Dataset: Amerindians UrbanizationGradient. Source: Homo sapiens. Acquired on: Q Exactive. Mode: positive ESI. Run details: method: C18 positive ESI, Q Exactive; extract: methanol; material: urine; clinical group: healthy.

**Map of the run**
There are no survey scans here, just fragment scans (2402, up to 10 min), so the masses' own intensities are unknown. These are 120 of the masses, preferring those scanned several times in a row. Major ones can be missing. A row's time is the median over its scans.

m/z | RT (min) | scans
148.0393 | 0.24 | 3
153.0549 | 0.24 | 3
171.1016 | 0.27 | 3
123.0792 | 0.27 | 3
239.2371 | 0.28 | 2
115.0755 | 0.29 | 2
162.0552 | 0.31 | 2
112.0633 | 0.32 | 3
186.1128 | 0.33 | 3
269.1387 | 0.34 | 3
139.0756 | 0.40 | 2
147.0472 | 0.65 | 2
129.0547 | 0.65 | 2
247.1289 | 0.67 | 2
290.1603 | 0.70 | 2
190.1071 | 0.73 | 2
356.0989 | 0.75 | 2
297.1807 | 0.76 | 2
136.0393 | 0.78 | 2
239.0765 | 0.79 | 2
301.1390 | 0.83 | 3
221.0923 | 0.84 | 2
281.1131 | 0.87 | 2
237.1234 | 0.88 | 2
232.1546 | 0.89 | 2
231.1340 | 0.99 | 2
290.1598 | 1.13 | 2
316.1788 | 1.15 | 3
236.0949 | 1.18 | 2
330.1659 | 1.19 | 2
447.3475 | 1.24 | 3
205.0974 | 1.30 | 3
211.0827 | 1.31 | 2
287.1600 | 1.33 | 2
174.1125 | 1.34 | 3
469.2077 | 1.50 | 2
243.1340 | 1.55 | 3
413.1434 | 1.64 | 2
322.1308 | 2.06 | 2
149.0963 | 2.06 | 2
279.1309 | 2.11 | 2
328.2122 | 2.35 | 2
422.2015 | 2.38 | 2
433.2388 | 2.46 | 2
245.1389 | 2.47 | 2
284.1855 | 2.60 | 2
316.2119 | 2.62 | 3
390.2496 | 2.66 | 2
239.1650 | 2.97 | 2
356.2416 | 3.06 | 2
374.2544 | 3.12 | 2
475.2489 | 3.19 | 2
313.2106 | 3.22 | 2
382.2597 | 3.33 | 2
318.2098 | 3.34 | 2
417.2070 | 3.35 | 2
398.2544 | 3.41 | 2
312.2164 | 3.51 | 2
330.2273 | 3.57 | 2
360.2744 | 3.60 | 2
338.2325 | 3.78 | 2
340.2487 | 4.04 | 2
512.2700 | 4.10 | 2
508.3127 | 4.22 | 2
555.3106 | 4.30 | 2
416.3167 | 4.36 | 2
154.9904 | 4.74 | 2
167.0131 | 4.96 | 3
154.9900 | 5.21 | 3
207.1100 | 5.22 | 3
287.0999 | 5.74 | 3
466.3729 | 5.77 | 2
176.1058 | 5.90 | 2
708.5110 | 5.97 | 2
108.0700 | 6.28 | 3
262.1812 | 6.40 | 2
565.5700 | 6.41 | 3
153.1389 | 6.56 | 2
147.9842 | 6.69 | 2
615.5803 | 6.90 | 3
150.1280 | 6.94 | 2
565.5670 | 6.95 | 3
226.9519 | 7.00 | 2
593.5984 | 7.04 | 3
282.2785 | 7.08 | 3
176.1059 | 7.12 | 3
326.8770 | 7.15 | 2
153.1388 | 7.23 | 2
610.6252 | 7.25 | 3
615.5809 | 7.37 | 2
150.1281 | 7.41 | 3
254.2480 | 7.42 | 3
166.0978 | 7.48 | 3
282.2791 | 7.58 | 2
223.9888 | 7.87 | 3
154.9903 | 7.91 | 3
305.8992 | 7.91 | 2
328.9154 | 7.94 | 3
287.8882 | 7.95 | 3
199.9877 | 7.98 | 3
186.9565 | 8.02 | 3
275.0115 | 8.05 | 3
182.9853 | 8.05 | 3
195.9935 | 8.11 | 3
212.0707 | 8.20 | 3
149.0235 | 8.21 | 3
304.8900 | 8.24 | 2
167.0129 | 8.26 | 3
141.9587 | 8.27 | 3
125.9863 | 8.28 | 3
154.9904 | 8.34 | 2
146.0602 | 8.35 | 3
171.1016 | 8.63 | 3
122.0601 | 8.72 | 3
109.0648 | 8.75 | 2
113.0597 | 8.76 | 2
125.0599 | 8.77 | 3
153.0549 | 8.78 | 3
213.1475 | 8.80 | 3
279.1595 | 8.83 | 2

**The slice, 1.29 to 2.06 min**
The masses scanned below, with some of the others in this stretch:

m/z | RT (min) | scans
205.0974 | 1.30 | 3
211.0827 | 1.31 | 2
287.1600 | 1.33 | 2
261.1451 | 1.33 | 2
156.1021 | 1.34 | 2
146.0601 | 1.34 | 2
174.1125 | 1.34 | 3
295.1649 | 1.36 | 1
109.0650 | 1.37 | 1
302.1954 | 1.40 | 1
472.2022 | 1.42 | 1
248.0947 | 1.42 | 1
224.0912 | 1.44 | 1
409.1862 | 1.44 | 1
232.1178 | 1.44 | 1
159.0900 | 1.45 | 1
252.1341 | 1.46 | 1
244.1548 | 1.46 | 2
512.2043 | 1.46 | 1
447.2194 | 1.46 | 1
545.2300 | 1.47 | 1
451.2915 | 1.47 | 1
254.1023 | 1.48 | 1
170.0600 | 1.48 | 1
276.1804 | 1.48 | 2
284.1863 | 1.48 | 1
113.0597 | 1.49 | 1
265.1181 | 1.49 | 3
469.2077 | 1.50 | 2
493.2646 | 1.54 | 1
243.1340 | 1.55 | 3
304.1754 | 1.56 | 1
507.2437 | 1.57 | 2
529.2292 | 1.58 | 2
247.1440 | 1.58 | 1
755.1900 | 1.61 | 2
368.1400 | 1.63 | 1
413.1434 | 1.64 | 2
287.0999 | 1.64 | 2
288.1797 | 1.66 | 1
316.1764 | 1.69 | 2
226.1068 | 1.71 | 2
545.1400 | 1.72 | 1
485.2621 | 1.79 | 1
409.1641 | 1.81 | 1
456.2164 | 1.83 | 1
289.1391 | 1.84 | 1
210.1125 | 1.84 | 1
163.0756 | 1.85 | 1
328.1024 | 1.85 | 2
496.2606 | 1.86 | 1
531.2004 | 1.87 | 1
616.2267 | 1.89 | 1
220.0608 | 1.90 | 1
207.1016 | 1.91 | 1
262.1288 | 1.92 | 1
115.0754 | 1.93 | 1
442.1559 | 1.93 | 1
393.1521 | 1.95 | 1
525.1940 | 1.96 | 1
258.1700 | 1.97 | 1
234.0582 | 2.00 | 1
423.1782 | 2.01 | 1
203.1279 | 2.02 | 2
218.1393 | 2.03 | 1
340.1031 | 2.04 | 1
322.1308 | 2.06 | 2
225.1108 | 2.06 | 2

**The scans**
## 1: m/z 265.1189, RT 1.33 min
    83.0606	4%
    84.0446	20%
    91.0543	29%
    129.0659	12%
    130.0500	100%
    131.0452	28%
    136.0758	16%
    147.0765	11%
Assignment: Level 2: Phenylacetylglutamine | C13H16N2O4 | [M+H]+ | NC(=O)CCC(NC(=O)Cc1ccccc1)C(=O)O.
Annotated peaks: 147.0765 C5H11N2O3+ | 136.0758 C8H10NO+ | 130.0500 C5H8NO3+ | 129.0659 C5H9N2O2+ | 91.0543 C7H7+ benzyl/tropylium | 84.0446 C4H6NO+ | 83.0606 C4H7N2+

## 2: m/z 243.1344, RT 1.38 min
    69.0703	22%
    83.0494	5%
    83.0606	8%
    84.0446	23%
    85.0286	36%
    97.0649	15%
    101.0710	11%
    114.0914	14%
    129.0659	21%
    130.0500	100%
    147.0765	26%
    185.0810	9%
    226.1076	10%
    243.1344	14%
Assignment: Composition C11H19N2O4+; not identified further. Confidence 1.00.
Annotated peaks: 243.1344 precursor | 226.1076 C11H16NO4+ (NH3 lost) | 185.0810 C9H13O4+ (C2H6N2 lost) | 147.0765 C5H11N2O3+ (C6H8O lost) | 130.0500 C5H8NO3+ | 129.0659 C5H9N2O2+ | 114.0914 C6H12NO+ | 101.0710 C4H9N2O+ | 97.0649 C6H9O+ | 85.0286 C4H5O2+ | 84.0446 C4H6NO+ | 83.0606 C4H7N2+ | 83.0494 C5H7O+ | 69.0703 C5H9+

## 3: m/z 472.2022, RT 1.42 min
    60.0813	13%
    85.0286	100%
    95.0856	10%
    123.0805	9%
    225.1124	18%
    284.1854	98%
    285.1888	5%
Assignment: Candidate ion formulas, none certain: C18H34NO13+ 0.89. Under C18H34NO13+: peaks explained: 284.1854 C15H26NO4+, 225.1124 C12H17O4+, 123.0805 C8H11O+, 95.0856 C7H11+, 85.0286 C4H5O2+. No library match.

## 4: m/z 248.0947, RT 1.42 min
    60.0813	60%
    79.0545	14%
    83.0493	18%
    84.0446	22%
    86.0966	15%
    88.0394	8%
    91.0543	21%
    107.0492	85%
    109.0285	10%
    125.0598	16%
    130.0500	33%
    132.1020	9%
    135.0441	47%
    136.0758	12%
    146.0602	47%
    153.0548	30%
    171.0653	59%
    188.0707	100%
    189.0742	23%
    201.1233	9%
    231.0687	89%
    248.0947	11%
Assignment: Composition C10H18NO4S+; not identified further. Confidence 0.97.
Annotated peaks: 248.0947 precursor | 231.0687 C10H15O4S+ (NH3 lost) | 171.0653 C8H11O4+ (C2H7NS lost) | 153.0548 C8H9O3+ | 135.0441 C8H7O2+ | 125.0598 C7H9O2+ | 109.0285 C6H5O2+ | 107.0492 C7H7O+ | 91.0543 C7H7+ | 83.0493 C5H7O+ | 79.0545 C6H7+

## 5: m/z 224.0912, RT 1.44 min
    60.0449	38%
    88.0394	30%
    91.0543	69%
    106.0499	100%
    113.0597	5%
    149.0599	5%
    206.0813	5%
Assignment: Composition C11H14NO4+; not identified further. Possibly formed in the source. Confidence 1.00.
Annotated peaks: 206.0813 C11H12NO3+ (H2O lost) | 149.0599 C9H9O2+ (C2H5NO2 lost) | 113.0597 C6H9O2+ | 106.0499 C3H8NO3+ | 91.0543 C7H7+ | 88.0394 C3H6NO2+ | 60.0449 C2H6NO+

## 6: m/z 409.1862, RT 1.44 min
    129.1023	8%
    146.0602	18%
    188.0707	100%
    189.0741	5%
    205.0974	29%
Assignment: Composition C22H25N4O4+; not identified further. Confidence 0.99. Class: Indoles and derivatives.
Annotated peaks: 205.0974 C11H13N2O2+ | 188.0707 C11H10NO2+ | 146.0602 C9H8NO+ | 129.1023 C6H13N2O+

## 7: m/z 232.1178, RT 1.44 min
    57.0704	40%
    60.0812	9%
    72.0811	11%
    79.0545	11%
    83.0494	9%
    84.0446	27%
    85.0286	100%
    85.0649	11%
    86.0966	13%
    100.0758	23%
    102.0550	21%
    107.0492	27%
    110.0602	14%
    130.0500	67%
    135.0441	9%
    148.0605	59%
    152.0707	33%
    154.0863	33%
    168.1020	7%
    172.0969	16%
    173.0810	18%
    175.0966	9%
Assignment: C10H18NO5+; most likely C10H17NO5 as [M+H]+. No structure assigned. Confidence 0.95.
Annotated peaks: 175.0966 C8H15O4+ (C2H3NO lost) | 173.0810 C8H13O4+ (C2H5NO lost) | 172.0969 C8H14NO3+ (C2H4O2 lost) | 168.1020 C9H14NO2+ (CH2O2 + H2O lost) | 154.0863 C8H12NO2+ (C2H6O3 lost) | 152.0707 C8H10NO2+ | 148.0605 C5H10NO4+ (C5H8O lost) | 135.0441 C8H7O2+ | 130.0500 C5H8NO3+ | 110.0602 C6H8NO+ | 107.0492 C7H7O+ | 102.0550 C4H8NO2+ | 100.0758 C5H10NO+ | 86.0966 C5H12N+ | 85.0649 C5H9O+ | 85.0286 C4H5O2+ | 84.0446 C4H6NO+ | 83.0494 C5H7O+ | 79.0545 C6H7+ | 72.0811 C4H10N+ | 60.0812 C3H10N+ | 57.0704 C4H9+
Candidates for C10H17NO5 [M+H]+, with the chance of each: 0.10 CC(C)CC(=O)NC(CCC(=O)O)C(=O)O | 0.03 2-(2-methylbutanoylamino)pentanedioic acid, CCC(C)C(=O)NC(CCC(=O)O)C(=O)O | 0.87 not listed

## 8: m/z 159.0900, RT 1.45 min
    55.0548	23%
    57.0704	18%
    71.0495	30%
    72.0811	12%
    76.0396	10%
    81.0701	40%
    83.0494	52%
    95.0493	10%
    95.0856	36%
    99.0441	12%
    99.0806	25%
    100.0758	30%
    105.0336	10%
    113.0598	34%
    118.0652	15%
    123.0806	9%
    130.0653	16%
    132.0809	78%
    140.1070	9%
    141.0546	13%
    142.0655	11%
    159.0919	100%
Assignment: C10H11N2+; most likely C10H10N2 as [M+H]+. No structure assigned.

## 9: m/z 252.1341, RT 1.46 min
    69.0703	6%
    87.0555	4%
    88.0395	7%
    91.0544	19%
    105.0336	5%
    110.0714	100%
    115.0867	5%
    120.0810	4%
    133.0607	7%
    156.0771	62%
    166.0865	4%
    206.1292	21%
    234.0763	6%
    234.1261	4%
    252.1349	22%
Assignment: C12H18N3O3+; most likely C12H17N3O3 as [M+H]+. No structure assigned. Confidence 0.94.
Annotated peaks: 252.1349 precursor | 206.1292 C11H16N3O+ (CH2O2 lost) | 166.0865 C9H12NO2+ (C3H6N2O lost) | 156.0771 C6H10N3O2+ (C6H8O lost) | 133.0607 C4H9N2O3+ | 120.0810 C8H10N+ | 115.0867 C5H11N2O+ | 110.0714 C5H8N3+ | 105.0336 C7H5O+ | 91.0544 C7H7+ | 88.0395 C3H6NO2+ | 87.0555 C3H7N2O+ | 69.0703 C5H9+
Candidates for C12H17N3O3 [M+H]+, with the chance of each: 0.17 CCCC=CC(=O)NC(Cc1cnc[nH]1)C(=O)O (in silico) | 0.83 not listed

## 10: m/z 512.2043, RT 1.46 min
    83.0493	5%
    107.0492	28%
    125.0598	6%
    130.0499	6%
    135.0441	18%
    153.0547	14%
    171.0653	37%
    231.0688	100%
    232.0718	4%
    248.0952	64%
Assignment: Best ion formula, uncertain: C26H30N3O8+. This ion alone may not settle the call. Confidence 0.58.
Annotated peaks: 248.0952 C16H12N2O+• | 231.0688 C16H9NO+• | 171.0653 C8H11O4+ | 153.0547 C8H9O3+ | 135.0441 C8H7O2+ | 130.0499 C5H8NO3+ | 125.0598 C7H9O2+ | 107.0492 C7H7O+ | 83.0493 C5H7O+

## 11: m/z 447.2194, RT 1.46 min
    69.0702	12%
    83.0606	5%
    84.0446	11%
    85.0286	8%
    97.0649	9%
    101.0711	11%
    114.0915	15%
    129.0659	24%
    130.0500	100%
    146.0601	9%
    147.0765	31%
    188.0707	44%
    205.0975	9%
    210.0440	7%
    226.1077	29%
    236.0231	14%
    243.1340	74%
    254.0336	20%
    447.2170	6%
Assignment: Fragments with one fitting formula: 147.0765 C5H11N2O3+, 130.0500 C5H8NO3+, 129.0659 C5H9N2O2+, 114.0915 C6H12NO+, 101.0711 C4H9N2O+, 97.0649 C6H9O+, 85.0286 C4H5O2+, 84.0446 C4H6NO+, 69.0702 C5H9+. No formula scored well. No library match.

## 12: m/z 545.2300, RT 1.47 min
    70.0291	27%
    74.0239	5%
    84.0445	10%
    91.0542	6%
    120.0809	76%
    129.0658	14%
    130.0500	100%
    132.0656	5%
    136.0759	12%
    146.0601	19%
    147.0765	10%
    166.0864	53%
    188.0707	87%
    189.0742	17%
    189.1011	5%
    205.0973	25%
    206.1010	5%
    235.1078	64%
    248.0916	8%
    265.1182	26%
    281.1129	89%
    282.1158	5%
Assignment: Fragments with one fitting formula: 147.0765 C5H11N2O3+, 136.0759 C8H10NO+, 132.0656 C5H10NO3+, 130.0500 C5H8NO3+, 129.0658 C5H9N2O2+, 120.0809 C8H10N+, 91.0542 C7H7+, 84.0445 C4H6NO+, 70.0291 C3H4NO+. Often a marker: 120.0809 (phenylalanine immonium); isomers are possible. No formula scored well. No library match.

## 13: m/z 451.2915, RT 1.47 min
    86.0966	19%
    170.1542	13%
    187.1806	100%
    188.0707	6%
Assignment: Fragments with one fitting formula: 170.1542 C10H20NO+, 86.0966 C5H12N+. Often a marker: 86.0966 (leucine or isoleucine immonium); isomers are possible. Candidate ion formulas, none certain: C23H39N4O5+ 0.29. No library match.

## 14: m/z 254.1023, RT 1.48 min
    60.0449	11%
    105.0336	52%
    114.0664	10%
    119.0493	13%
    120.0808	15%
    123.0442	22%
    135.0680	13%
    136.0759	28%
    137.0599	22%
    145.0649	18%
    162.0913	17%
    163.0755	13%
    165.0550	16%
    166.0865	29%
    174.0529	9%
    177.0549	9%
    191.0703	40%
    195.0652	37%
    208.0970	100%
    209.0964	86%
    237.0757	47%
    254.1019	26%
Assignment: C12H16NO5+; most likely C12H15NO5 as [M+H]+. No structure assigned. Confidence 0.96.
Annotated peaks: 254.1019 precursor | 237.0757 C12H13O5+ (NH3 lost) | 208.0970 C11H14NO3+ (CH2O2 lost) | 195.0652 C10H11O4+ (C2H5NO lost) | 191.0703 C11H11O3+ (CH5NO2 lost) | 177.0549 C10H9O3+ (C2H7NO2 lost) | 166.0865 C9H12NO2+ (C3H4O3 lost) | 165.0550 C9H9O3+ (C3H7NO2 lost) | 163.0755 C10H11O2+ (C2H5NO3 lost) | 162.0913 C10H12NO+ (C2H4O4 lost) | 145.0649 C10H9O+ | 137.0599 C8H9O2+ | 136.0759 C8H10NO+ | 135.0680 C8H9NO+• | 123.0442 C7H7O2+ | 120.0808 C8H10N+ | 119.0493 C8H7O+ | 105.0336 C7H5O+ | 60.0449 C2H6NO+

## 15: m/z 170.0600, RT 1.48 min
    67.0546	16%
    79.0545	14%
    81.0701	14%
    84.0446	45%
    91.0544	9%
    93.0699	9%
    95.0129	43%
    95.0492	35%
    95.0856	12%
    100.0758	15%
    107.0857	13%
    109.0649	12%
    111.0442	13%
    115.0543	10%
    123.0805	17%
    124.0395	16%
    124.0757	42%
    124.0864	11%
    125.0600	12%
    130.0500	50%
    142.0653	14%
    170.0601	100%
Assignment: Best ion formula, uncertain: C11H8NO+. A better scan would help confirm this.

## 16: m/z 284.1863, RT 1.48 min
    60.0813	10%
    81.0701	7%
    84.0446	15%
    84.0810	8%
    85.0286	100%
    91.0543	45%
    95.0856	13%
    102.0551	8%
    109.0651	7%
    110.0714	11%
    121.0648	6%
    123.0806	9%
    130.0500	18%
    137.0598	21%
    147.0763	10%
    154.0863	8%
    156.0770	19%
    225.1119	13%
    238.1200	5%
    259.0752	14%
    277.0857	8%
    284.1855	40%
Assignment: acylcarnitine; CAR 8:2; C15H25NO4; [M+H]+.
Annotated peaks: 284.1855 precursor | 225.1119 C12H17O4+ (C3H9N lost) | 154.0863 C8H12NO2+ | 137.0598 C8H9O2+ | 130.0500 C5H8NO3+ | 123.0806 C8H11O+ | 121.0648 C8H9O+ | 109.0651 C7H9O+ | 102.0551 C4H8NO2+ | 95.0856 C7H11+ | 91.0543 C7H7+ | 85.0286 C4H5O2+ | 84.0810 C5H10N+ | 84.0446 C4H6NO+ | 81.0701 C6H9+ | 60.0813 C3H10N+

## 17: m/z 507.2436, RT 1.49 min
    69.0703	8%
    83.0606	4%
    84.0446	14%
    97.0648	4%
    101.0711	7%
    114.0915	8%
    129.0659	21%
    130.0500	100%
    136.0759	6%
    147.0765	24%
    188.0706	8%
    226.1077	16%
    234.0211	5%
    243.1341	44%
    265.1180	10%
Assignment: Composition C22H36N4NaO8+; not identified further. Confidence 0.97. Class: Carboxylic acids and derivatives. This ion alone may not settle the call.
Annotated peaks: 265.1180 C13H17N2O4+ | 243.1341 C11H19N2O4+ | 226.1077 C11H16NO4+ | 188.0706 C11H10NO2+ | 147.0765 C5H11N2O3+ | 136.0759 C8H10NO+ | 130.0500 C5H8NO3+ | 129.0659 C5H9N2O2+ | 114.0915 C6H12NO+ | 101.0711 C4H9N2O+ | 97.0648 C6H9O+ | 84.0446 C4H6NO+ | 83.0606 C4H7N2+ | 69.0703 C5H9+

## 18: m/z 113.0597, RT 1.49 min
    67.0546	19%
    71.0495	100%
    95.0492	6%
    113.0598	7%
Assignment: Composition C6H9O2+; not identified further. Confidence 1.00.
Annotated peaks: 113.0598 precursor | 95.0492 C6H7O+ (H2O lost) | 71.0495 C4H7O+ (C2H2O lost) | 67.0546 C5H7+ (CH2O2 lost)

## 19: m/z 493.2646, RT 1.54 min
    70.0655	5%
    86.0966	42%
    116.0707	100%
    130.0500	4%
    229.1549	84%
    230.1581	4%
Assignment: Best ion formula, uncertain: C24H37N4O7+. Confidence 0.66.
Annotated peaks: 229.1549 C11H21N2O3+ | 130.0500 C5H8NO3+ | 116.0707 C5H10NO2+ | 86.0966 C5H12N+ | 70.0655 C4H8N+

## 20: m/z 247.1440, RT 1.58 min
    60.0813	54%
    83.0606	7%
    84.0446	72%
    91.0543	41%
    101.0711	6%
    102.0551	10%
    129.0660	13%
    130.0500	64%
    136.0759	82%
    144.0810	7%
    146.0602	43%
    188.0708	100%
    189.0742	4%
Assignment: Likely Hypaphorine, C[N+](C)(C)C(Cc1c[nH]c2ccccc12)C(=O)O (C14H19N2O2, [M]+). Confidence 0.85.
Annotated peaks: 188.0708 C11H10NO2+ (C3H9N lost) | 146.0602 C9H8NO+ | 144.0810 C10H10N+ | 136.0759 C8H10NO+ | 129.0660 C5H9N2O2+ | 102.0551 C4H8NO2+ | 101.0711 C4H9N2O+ | 91.0543 C7H7+ | 84.0446 C4H6NO+ | 83.0606 C4H7N2+ | 60.0813 C3H10N+ protonated trimethylamine
Candidates for C14H19N2O2 [M]+, with the chance of each: 0.85 Hypaphorine, C[N+](C)(C)C(Cc1c[nH]c2ccccc12)C(=O)O | 0.15 not listed

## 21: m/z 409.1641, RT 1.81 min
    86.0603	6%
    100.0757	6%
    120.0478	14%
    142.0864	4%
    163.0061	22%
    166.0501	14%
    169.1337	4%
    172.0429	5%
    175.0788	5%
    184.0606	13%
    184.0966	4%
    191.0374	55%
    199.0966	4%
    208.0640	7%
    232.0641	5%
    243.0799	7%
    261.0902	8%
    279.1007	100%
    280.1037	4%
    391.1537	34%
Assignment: C16H29N2O8S+; most likely C16H28N2O8S as [M+H]+. No structure assigned. Confidence 0.95.
Annotated peaks: 391.1537 C16H27N2O7S+ (H2O lost) | 279.1007 C10H19N2O5S+ | 261.0902 C10H17N2O4S+ | 243.0799 C10H15N2O3S+ | 232.0641 C9H14NO4S+ | 208.0640 C7H14NO4S+ | 199.0966 C10H15O4+ | 191.0374 C7H11O4S+ | 184.0966 C9H14NO3+ | 184.0606 C8H10NO4+ | 175.0788 C8H15O2S+ | 172.0429 C7H10NO2S+ | 169.1337 C9H17N2O+ | 166.0501 C8H8NO3+ | 163.0061 C5H7O4S+ | 142.0864 C7H12NO2+ | 120.0478 C4H10NOS+ | 100.0757 C5H10NO+ | 86.0603 C4H8NO+

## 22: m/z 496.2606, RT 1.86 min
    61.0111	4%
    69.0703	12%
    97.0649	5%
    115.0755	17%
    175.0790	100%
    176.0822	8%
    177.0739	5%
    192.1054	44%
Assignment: Fragments with one fitting formula: 115.0755 C6H11O2+, 69.0703 C5H9+. No formula scored well. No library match.

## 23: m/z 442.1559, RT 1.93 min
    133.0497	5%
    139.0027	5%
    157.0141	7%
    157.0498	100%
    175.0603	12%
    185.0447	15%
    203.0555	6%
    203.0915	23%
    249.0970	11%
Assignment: C16H28NO13+; most likely C16H24O13 as [M+NH4]+. No structure assigned. Confidence 1.00.
Annotated peaks: 249.0970 C10H17O7+ | 203.0915 C9H15O5+ | 203.0555 C8H11O6+ | 185.0447 C8H9O5+ | 175.0603 C7H11O5+ | 157.0498 C7H9O4+ | 157.0141 C6H5O5+ | 133.0497 C5H9O4+

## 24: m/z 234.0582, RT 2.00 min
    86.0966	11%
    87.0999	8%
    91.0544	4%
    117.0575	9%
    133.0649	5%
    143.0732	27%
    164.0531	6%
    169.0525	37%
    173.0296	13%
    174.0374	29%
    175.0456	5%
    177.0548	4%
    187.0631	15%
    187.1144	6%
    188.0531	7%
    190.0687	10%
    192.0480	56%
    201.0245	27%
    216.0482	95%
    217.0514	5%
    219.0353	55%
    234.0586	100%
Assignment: C12H12NO2S+; most likely C12H11NO2S as [M+H]+. No structure assigned. Confidence 0.89.
Annotated peaks: 234.0586 precursor | 219.0353 C11H9NO2S+• | 216.0482 C12H10NOS+ (H2O lost) | 201.0245 C11H7NOS+• | 192.0480 C10H10NOS+ (C2H2O lost) | 190.0687 C11H12NS+ (CO2 lost) | 188.0531 C11H10NS+ (CH2O2 lost) | 187.0631 C11H9NO2+• | 174.0374 C10H8NS+ (C2H4O2 lost) | 173.0296 C10H7NS+• | 169.0525 C11H7NO+• | 164.0531 C9H10NS+ (C3H2O2 lost) | 143.0732 C10H9N+• | 133.0649 C9H9O+ | 91.0544 C7H7+

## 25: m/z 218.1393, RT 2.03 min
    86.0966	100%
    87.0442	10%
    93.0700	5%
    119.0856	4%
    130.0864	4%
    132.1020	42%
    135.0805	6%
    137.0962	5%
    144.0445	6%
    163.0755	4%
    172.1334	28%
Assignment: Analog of 3-hydroxybutyroyl 2-aminopentanoic acid (CCCC(NC(=O)CC(C)O)C(=O)O); mass difference +14.0157, +CH2. That gives C10H19NO4 ([M+H]+). The scaffold is a hypothesis.
Annotated peaks: 172.1334 C9H18NO2+ (CH2O2 lost) | 137.0962 C9H13O+ | 132.1020 C6H14NO2+ (C4H6O2 lost) | 130.0864 C6H12NO2+ (C4H8O2 lost) | 87.0442 C4H7O2+ | 86.0966 C5H12N+

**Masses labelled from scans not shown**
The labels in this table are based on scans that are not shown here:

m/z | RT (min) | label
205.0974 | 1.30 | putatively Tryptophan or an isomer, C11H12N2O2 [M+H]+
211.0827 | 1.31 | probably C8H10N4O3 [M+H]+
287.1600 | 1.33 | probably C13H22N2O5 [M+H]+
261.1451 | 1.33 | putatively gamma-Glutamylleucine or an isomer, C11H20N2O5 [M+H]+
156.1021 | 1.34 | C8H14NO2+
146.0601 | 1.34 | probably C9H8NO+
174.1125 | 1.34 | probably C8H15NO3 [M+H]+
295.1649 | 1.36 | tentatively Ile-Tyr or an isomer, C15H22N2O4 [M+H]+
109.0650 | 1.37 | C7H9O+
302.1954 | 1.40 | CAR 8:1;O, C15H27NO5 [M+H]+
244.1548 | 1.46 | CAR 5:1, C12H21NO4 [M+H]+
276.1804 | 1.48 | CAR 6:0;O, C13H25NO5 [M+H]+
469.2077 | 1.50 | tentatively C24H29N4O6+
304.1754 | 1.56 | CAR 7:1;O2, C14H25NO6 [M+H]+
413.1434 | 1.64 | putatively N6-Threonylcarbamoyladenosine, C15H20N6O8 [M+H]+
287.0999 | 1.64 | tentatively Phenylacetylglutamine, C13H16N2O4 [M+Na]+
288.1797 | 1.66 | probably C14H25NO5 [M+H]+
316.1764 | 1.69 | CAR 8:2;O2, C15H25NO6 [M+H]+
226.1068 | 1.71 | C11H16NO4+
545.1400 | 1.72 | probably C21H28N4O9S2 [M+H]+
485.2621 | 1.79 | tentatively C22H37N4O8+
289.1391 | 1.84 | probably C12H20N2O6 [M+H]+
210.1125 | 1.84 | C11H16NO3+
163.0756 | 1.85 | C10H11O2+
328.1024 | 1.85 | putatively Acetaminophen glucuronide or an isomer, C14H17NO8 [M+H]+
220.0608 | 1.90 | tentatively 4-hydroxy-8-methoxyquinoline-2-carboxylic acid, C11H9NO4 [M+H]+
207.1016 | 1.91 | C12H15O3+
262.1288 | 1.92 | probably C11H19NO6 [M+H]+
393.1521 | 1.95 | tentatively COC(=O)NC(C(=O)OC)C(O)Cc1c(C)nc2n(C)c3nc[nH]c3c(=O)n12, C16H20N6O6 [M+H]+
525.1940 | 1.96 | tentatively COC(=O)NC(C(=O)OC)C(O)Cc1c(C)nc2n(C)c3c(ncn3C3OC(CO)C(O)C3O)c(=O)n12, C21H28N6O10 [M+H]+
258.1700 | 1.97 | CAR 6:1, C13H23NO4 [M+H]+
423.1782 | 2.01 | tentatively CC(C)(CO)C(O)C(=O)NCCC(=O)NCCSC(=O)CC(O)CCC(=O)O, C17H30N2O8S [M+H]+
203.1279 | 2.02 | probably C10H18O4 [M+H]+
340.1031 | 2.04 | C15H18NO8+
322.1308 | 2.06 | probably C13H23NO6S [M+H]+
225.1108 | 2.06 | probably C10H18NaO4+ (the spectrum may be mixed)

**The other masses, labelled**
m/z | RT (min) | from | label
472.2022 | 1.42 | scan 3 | not assigned
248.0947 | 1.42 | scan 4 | C10H18NO4S+
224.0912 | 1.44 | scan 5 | C11H14NO4+
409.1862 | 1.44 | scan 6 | C22H25N4O4+
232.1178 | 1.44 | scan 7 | probably C10H17NO5 [M+H]+
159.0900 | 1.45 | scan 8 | probably C10H10N2 [M+H]+
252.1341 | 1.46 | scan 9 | probably C12H17N3O3 [M+H]+
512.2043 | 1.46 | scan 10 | tentatively C26H30N3O8+
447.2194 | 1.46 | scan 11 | not assigned
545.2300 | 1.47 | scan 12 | not assigned
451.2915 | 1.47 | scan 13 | not assigned
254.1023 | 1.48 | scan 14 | probably C12H15NO5 [M+H]+
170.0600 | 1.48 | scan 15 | tentatively C11H8NO+
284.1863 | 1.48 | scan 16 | CAR 8:2, C15H25NO4 [M+H]+
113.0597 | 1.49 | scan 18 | C6H9O2+
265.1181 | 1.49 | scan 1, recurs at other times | putatively Phenylacetylglutamine, C13H16N2O4 [M+H]+ (perhaps background, or a peak's tail)
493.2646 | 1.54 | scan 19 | tentatively C24H37N4O7+
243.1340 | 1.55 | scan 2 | C11H19N2O4+
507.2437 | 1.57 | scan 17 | probably C22H36N4NaO8+
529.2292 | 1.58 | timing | probably [2M+H]+ of the molecule that gives 287.0999 (tentatively Phenylacetylglutamine)
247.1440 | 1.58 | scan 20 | likely Hypaphorine, C14H19N2O2 [M]+
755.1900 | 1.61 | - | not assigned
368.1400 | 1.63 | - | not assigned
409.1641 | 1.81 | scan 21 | probably C16H28N2O8S [M+H]+
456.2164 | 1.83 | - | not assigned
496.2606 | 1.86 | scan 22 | not assigned
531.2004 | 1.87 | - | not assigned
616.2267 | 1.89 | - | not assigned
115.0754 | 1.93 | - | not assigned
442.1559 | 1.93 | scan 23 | probably C16H24O13 [M+NH4]+
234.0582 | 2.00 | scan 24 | probably C12H11NO2S [M+H]+
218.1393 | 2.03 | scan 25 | probably C10H19NO4 [M+H]+

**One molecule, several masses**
- At 1.64 min, 2 masses probably come from one molecule, tentatively Phenylacetylglutamine (C13H16N2O4): 287.0999 [M+Na]+ and 529.2292 [2M+H]+.